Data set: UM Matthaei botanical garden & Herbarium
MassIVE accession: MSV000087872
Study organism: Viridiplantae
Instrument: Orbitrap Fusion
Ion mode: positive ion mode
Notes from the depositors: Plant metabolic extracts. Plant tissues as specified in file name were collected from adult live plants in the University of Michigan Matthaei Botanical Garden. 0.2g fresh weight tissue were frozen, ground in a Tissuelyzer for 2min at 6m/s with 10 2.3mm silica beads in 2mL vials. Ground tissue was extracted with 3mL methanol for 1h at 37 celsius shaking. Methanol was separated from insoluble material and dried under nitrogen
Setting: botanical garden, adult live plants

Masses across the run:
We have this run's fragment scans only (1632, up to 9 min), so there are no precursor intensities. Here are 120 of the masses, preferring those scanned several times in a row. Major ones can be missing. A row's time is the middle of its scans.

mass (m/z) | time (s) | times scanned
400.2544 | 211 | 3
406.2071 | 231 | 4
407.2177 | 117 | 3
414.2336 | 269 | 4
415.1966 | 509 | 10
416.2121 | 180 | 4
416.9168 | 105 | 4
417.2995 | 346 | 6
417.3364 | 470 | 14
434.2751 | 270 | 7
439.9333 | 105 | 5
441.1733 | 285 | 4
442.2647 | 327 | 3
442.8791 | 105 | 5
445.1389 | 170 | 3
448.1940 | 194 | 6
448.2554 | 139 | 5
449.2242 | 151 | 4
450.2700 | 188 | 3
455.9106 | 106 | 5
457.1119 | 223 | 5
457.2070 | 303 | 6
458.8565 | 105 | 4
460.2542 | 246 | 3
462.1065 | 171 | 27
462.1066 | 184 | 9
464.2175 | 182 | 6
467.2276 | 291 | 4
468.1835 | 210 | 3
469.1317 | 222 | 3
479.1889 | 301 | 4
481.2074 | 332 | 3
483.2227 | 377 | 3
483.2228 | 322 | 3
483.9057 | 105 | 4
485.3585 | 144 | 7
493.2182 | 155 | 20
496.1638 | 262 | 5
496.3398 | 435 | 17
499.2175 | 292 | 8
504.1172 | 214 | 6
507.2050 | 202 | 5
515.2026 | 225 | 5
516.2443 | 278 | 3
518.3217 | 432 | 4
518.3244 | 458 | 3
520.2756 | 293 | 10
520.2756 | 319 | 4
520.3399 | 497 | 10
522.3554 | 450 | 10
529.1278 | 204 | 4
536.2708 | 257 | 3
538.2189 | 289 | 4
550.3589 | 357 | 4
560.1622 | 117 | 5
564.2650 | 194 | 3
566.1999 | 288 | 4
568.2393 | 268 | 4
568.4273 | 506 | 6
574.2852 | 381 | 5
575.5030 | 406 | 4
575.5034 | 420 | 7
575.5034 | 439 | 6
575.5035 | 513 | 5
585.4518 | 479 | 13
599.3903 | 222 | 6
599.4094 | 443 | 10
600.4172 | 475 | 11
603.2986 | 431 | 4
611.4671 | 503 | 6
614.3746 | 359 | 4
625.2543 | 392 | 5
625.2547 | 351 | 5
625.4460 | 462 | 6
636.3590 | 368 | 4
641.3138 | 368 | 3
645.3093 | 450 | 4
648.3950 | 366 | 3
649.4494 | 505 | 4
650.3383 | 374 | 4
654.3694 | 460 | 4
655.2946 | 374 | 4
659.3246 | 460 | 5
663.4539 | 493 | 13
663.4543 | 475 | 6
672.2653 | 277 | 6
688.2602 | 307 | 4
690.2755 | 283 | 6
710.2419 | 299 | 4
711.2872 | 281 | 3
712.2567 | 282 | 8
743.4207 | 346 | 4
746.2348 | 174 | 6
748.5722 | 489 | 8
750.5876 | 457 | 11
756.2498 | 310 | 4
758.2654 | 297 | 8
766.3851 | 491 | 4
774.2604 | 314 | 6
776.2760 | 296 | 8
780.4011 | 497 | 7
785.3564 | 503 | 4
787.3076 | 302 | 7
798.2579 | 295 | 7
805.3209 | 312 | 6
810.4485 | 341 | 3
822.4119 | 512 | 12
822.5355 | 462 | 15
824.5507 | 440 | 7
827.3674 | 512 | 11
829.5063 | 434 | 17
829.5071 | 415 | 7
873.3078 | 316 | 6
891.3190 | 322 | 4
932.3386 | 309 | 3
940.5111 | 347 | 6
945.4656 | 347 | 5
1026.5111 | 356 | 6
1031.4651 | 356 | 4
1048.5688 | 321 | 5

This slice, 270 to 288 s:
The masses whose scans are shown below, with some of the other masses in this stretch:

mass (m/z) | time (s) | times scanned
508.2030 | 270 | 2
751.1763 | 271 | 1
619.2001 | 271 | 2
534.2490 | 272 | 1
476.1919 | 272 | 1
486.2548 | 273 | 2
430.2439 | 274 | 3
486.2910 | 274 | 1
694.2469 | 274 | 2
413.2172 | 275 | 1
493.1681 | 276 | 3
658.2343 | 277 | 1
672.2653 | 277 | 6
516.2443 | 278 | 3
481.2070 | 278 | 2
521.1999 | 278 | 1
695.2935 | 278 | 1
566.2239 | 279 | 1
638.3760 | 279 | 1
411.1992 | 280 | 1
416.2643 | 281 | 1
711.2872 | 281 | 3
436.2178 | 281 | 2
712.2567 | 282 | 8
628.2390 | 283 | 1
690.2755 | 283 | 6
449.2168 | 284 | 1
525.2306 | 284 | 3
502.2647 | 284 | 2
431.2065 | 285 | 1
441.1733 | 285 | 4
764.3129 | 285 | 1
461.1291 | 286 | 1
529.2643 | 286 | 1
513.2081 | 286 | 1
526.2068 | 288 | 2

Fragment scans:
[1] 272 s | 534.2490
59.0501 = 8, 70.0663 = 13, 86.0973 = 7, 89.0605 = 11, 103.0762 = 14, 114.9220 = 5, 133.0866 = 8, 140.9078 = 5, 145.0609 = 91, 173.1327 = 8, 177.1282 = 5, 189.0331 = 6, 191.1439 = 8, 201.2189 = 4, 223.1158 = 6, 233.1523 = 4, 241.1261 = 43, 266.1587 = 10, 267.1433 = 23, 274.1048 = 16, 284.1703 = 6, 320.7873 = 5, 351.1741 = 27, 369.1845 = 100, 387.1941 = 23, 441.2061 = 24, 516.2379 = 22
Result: Low-mass fragments fit 173.1327 C13H17+, 145.0609 C5H9N2O3+, 133.0866 C6H13O3+.

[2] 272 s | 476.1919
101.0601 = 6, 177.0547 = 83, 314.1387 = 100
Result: Ion formula C24H30NO9+; adduct and structure open. Likely class: Organooxygen compounds.
Peak formulas, by exact mass:
- 101.0601: C5H9O2+
- 177.0547: C10H9O3+
- 314.1387: C18H20NO4+

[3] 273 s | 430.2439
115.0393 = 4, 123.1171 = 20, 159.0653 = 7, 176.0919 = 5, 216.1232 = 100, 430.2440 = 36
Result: Likely COC(=O)CCC(=O)OCCN1C(C)(C)CC(OC(=O)CCC(=O)OC)CC1(C)C (C21H35NO8, [M+H]+). Likely class: Carboxylic acids and derivatives.
Peak formulas, by exact mass:
- 115.0393: C5H7O3+ (*C(=O)CCC(=O)OC)
- 123.1171: C9H15+
- 159.0653: C7H11O4+ (*CCOC(=O)CCC(=O)OC)
- 176.0919: C7H14NO4+
- 216.1232: C10H18NO4+
- 430.2440: C21H36NO8+ (precursor)
Candidates for C21H35NO8 [M+H]+, with the chance of each:
- COC(=O)CCC(=O)OCCN1C(C)(C)CC(OC(=O)CCC(=O)OC)CC1(C)C, p=0.77
- other, p=0.23

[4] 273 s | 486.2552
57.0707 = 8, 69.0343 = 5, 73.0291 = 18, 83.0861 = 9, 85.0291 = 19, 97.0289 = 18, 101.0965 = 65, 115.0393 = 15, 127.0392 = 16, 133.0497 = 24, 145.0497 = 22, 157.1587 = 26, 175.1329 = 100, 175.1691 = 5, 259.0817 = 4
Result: Tentative composition C20H40NO12+. This ion alone may not settle the call.
Peak formulas, by exact mass:
- 57.0707: C4H9+
- 69.0343: C4H5O+
- 73.0291: C3H5O2+
- 83.0861: C6H11+
- 85.0291: C4H5O2+
- 97.0289: C5H5O2+
- 101.0965: C6H13O+
- 115.0393: C5H7O3+
- 127.0392: C6H7O3+
- 133.0497: C5H9O4+
- 145.0497: C6H9O4+
- 157.1587: C10H21O+
- 175.1329: C9H19O3+
- 175.1691: C10H23O2+
- 259.0817: C11H15O7+

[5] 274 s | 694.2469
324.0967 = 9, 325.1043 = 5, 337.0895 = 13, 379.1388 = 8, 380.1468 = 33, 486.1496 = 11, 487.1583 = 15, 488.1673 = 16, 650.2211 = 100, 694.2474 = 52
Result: C34H41NNaO13+; most likely C34H41NO13 as [M+Na]+. No structure assigned. Likely class: Lignan glycosides. This ion alone may not settle the call.
Peak formulas, by exact mass:
- 325.1043: C17H18NaO5+
- 337.0895: C14H18NaO8+
- 379.1388: C19H23O8+
- 380.1468: C20H23NNaO5+
- 486.1496: C23H27NaO10+•
- 487.1583: C23H28NaO10+
- 488.1673: C26H27NNaO7+
- 650.2211: C32H37NNaO12+
- 694.2474: C34H41NNaO13+ (precursor)

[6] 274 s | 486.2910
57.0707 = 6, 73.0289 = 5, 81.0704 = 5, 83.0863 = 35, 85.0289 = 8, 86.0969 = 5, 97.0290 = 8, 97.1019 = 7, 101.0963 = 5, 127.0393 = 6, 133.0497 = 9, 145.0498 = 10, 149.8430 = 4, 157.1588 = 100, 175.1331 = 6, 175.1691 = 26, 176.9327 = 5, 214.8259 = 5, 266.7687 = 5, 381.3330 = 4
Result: C21H44NO11+; most likely C21H40O11 as [M+NH4]+. No structure assigned. Likely class: Fatty Acyls.
Peak formulas, by exact mass:
- 57.0707: C4H9+
- 73.0289: C3H5O2+
- 81.0704: C6H9+
- 83.0863: C6H11+
- 85.0289: C4H5O2+
- 97.0290: C5H5O2+
- 97.1019: C7H13+
- 101.0963: C6H13O+
- 127.0393: C6H7O3+
- 133.0497: C5H9O4+
- 145.0498: C6H9O4+
- 157.1588: C10H21O+
- 175.1331: C9H19O3+
- 175.1691: C10H23O2+

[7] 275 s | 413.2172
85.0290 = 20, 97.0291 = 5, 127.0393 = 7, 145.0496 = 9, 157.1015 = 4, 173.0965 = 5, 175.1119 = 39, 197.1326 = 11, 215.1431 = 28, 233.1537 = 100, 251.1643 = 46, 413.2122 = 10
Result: C21H33O8+; most likely C21H32O8 as [M+H]+. No structure assigned.
Peak formulas, by exact mass:
- 85.0290: C4H5O2+
- 97.0291: C5H5O2+
- 127.0393: C6H7O3+
- 145.0496: C6H9O4+
- 157.1015: C12H13+
- 173.0965: C12H13O+
- 175.1119: C12H15O+
- 197.1326: C15H17+
- 215.1431: C15H19O+
- 233.1537: C15H21O2+
- 251.1643: C15H23O3+

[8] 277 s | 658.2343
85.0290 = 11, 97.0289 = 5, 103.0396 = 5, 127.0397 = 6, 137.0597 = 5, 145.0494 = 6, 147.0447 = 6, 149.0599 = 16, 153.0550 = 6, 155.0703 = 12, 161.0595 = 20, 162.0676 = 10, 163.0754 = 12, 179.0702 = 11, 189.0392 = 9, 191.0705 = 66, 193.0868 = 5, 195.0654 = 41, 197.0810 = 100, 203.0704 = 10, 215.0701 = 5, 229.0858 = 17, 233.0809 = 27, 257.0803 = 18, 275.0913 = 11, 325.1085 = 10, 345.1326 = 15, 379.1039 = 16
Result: C29H40NO16+; most likely C29H36O16 as [M+NH4]+. No structure assigned.
Peak formulas, by exact mass:
- 85.0290: C4H5O2+
- 97.0289: C5H5O2+
- 103.0396: C4H7O3+
- 127.0397: C6H7O3+
- 137.0597: C8H9O2+
- 145.0494: C6H9O4+
- 147.0447: C9H7O2+
- 149.0599: C9H9O2+
- 153.0550: C8H9O3+
- 155.0703: C8H11O3+
- 161.0595: C10H9O2+
- 163.0754: C10H11O2+
- 179.0702: C10H11O3+
- 189.0392: C7H9O6+
- 191.0705: C11H11O3+
- 193.0868: C11H13O3+
- 195.0654: C10H11O4+
- 197.0810: C10H13O4+
- 203.0704: C12H11O3+
- 215.0701: C13H11O3+
- 229.0858: C14H13O3+
- 233.0809: C13H13O4+
- 257.0803: C15H13O4+
- 275.0913: C15H15O5+
- 325.1085: C19H17O5+
- 379.1039: C18H19O9+

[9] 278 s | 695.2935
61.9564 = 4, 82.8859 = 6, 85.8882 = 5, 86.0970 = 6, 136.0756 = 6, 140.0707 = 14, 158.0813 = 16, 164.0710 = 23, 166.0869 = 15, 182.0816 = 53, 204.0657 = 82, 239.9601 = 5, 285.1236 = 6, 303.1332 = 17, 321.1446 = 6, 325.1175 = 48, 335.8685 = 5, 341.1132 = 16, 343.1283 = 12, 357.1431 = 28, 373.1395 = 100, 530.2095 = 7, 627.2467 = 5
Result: C35H43N4O11+; most likely C35H42N4O11 as [M+H]+. No structure assigned. Likely class: Tetrapyrroles and derivatives. This scan alone may not settle the call.
Peak formulas, by exact mass:
- 86.0970: C5H12N+
- 136.0756: C8H10NO+
- 140.0707: C7H10NO2+
- 158.0813: C7H12NO3+
- 164.0710: C9H10NO2+
- 166.0869: C9H12NO2+
- 182.0816: C9H12NO3+
- 204.0657: C11H10NO3+
- 285.1236: C16H17N2O3+
- 321.1446: C16H21N2O5+
- 341.1132: C18H17N2O5+
- 357.1431: C16H23NO8+•
- 373.1395: C19H21N2O6+
- 530.2095: C33H28N3O4+
- 627.2467: C34H35N4O8+

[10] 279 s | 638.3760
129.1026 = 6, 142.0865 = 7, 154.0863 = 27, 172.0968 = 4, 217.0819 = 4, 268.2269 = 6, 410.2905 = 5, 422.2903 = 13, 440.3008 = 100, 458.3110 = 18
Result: Ranked ion formulas (unconfirmed): C31H52N5O9+ 0.24. Low-mass fragments fit 154.0863 C8H12NO2+, 142.0865 C7H12NO2+, 129.1026 C6H13N2O+.

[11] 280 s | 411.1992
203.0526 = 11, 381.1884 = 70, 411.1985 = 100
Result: C19H32NaO8+; most likely C19H32O8 as [M+Na]+. No structure assigned.
Peak formulas, by exact mass:
- 203.0526: C6H12NaO6+
- 381.1884: C18H30NaO7+
- 411.1985: C19H32NaO8+ (precursor)

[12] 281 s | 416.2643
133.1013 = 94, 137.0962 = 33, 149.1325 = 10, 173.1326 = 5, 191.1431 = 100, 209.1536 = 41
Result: Tentative composition C21H38NO7+.
Peak formulas, by exact mass:
- 133.1013: C10H13+
- 137.0962: C9H13O+
- 149.1325: C11H17+
- 173.1326: C13H17+
- 191.1431: C13H19O+
- 209.1536: C13H21O2+

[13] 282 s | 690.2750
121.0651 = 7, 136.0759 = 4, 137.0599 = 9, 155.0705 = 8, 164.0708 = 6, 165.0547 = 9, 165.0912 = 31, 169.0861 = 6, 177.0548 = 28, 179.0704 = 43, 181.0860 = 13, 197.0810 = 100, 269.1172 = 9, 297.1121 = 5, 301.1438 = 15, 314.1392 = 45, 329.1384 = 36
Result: Tentative composition C34H44NO14+.
Peak formulas, by exact mass:
- 121.0651: C8H9O+
- 136.0759: C8H10NO+
- 137.0599: C8H9O2+
- 155.0705: C8H11O3+
- 164.0708: C9H10NO2+
- 165.0547: C9H9O3+
- 165.0912: C10H13O2+
- 169.0861: C9H13O3+
- 177.0548: C10H9O3+
- 179.0704: C10H11O3+
- 181.0860: C10H13O3+
- 197.0810: C10H13O4+
- 269.1172: C17H17O3+
- 297.1121: C18H17O4+
- 301.1438: C18H21O4+
- 314.1392: C18H20NO4+
- 329.1384: C19H21O5+

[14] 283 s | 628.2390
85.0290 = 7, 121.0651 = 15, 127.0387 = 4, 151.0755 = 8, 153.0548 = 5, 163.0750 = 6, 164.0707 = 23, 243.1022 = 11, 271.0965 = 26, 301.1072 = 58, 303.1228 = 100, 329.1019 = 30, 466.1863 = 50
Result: C32H38NO12+; most likely C32H37NO12 as [M+H]+. No structure assigned.
Peak formulas, by exact mass:
- 85.0290: C4H5O2+
- 121.0651: C8H9O+
- 127.0387: C6H7O3+
- 151.0755: C9H11O2+
- 153.0548: C8H9O3+
- 163.0750: C10H11O2+
- 164.0707: C9H10NO2+
- 243.1022: C15H15O3+
- 271.0965: C16H15O4+
- 301.1072: C17H17O5+
- 303.1228: C17H19O5+
- 329.1019: C18H17O6+
- 466.1863: C26H28NO7+

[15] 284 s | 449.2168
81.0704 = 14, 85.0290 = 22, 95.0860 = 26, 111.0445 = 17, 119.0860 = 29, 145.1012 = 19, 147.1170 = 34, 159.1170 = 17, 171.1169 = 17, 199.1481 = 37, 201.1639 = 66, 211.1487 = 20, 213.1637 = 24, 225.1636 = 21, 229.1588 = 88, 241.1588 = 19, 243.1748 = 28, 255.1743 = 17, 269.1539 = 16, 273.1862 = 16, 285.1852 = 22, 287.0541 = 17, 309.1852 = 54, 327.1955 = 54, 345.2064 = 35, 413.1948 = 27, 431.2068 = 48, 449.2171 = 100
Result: Tentative composition C24H33O8+.
Peak formulas, by exact mass:
- 81.0704: C6H9+
- 85.0290: C4H5O2+
- 95.0860: C7H11+
- 111.0445: C6H7O2+
- 119.0860: C9H11+
- 145.1012: C11H13+
- 147.1170: C11H15+
- 159.1170: C12H15+
- 171.1169: C13H15+
- 199.1481: C15H19+
- 201.1639: C15H21+
- 211.1487: C16H19+
- 213.1637: C16H21+
- 225.1636: C17H21+
- 229.1588: C16H21O+
- 241.1588: C17H21O+
- 243.1748: C17H23O+
- 255.1743: C18H23O+
- 269.1539: C18H21O2+
- 273.1862: C18H25O2+
- 285.1852: C19H25O2+
- 309.1852: C21H25O2+
- 327.1955: C21H27O3+
- 345.2064: C21H29O4+
- 431.2068: C24H31O7+
- 449.2171: C24H33O8+ (precursor)

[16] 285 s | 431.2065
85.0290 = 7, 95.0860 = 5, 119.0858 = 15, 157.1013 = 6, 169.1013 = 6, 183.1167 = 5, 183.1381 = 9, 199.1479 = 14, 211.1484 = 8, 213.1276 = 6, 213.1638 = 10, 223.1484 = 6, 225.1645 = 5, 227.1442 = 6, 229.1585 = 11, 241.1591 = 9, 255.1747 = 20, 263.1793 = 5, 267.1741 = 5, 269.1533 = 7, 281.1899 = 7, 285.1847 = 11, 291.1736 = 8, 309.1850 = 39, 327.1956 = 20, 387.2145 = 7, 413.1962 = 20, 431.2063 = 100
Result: Level 4: C24H31O7+.
Peak formulas, by exact mass:
- 85.0290: C4H5O2+
- 95.0860: C7H11+
- 119.0858: C9H11+
- 157.1013: C12H13+
- 169.1013: C13H13+
- 183.1167: C14H15+
- 183.1381: C11H19O2+
- 199.1479: C15H19+
- 211.1484: C16H19+
- 213.1276: C15H17O+
- 213.1638: C16H21+
- 223.1484: C17H19+
- 225.1645: C17H21+
- 227.1442: C16H19O+
- 229.1585: C16H21O+
- 241.1591: C17H21O+
- 255.1747: C18H23O+
- 263.1793: C20H23+
- 267.1741: C19H23O+
- 269.1533: C18H21O2+
- 281.1899: C20H25O+
- 285.1847: C19H25O2+
- 309.1850: C21H25O2+
- 327.1956: C21H27O3+
- 413.1962: C24H29O6+
- 431.2063: C24H31O7+ (precursor)

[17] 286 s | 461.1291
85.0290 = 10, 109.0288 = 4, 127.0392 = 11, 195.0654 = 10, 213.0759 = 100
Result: Ion formula C19H25O13+; adduct and structure open. Likely class: Organooxygen compounds.
Peak formulas, by exact mass:
- 85.0290: C4H5O2+
- 109.0288: C6H5O2+
- 127.0392: C6H7O3+
- 195.0654: C10H11O4+
- 213.0759: C10H13O5+

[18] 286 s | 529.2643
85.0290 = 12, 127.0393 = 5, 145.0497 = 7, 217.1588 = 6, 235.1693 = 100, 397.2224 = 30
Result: C26H41O11+; most likely C26H40O11 as [M+H]+. No structure assigned. Likely class: Prenol lipids.
Peak formulas, by exact mass:
- 85.0290: C4H5O2+
- 127.0393: C6H7O3+
- 145.0497: C6H9O4+
- 217.1588: C15H21O+
- 235.1693: C15H23O2+
- 397.2224: C21H33O7+

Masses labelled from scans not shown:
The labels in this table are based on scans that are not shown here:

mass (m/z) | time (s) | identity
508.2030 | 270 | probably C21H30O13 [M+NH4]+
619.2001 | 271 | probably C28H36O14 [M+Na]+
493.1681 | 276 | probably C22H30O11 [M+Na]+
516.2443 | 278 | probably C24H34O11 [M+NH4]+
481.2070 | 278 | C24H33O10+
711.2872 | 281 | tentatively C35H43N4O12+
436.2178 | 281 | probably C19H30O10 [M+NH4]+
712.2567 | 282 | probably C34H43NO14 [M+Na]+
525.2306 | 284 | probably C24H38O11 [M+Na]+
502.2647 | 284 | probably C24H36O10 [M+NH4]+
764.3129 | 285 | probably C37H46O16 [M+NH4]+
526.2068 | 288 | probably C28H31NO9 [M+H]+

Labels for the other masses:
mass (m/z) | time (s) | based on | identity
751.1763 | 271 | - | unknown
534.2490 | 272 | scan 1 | unknown
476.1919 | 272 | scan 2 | C24H30NO9+
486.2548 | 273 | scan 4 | tentatively C20H40NO12+
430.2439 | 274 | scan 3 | likely COC(=O)CCC(=O)OCCN1C(C)(C)CC(OC(=O)CCC(=O)OC)CC1(C)C, C21H35NO8 [M+H]+, usually a lab contaminant
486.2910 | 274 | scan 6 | probably C21H40O11 [M+NH4]+
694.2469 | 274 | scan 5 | probably C34H41NO13 [M+Na]+
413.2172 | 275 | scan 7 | probably C21H32O8 [M+H]+
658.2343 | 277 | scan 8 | probably C29H36O16 [M+NH4]+
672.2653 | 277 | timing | probably [M+H]+ of the molecule that gives 694.2469 (C34H41NO13)
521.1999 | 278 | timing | probably [M+Na]+ of the molecule that gives 516.2443 (C24H34O11)
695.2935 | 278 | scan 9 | probably C35H42N4O11 [M+H]+
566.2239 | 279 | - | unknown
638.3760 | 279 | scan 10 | unknown
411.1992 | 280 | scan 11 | probably C19H32O8 [M+Na]+
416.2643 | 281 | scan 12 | tentatively C21H38NO7+
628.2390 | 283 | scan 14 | probably C32H37NO12 [M+H]+
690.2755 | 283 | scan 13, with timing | probably [M+H]+ of the molecule that gives 712.2567 (C34H43NO14)
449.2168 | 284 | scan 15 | tentatively C24H33O8+
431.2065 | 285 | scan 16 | C24H31O7+
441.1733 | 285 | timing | probably [M+Na]+ of the molecule that gives 436.2178 (C19H30O10)
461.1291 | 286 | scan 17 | C19H25O13+
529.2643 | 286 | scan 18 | probably C26H40O11 [M+H]+
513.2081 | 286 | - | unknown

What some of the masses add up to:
- At 274 s, 2 masses probably come from one molecule, C34H41NO13: 694.2469 [M+Na]+ and 672.2653 [M+H]+.
- At 278 s, 2 masses probably come from one molecule, C24H34O11: 516.2443 [M+NH4]+ and 521.1999 [M+Na]+.
- At 281 s, 2 masses probably come from one molecule, C19H30O10: 436.2178 [M+NH4]+ and 441.1733 [M+Na]+.
- At 282 s, 2 masses probably come from one molecule, C34H43NO14: 712.2567 [M+Na]+ and 690.2755 [M+H]+.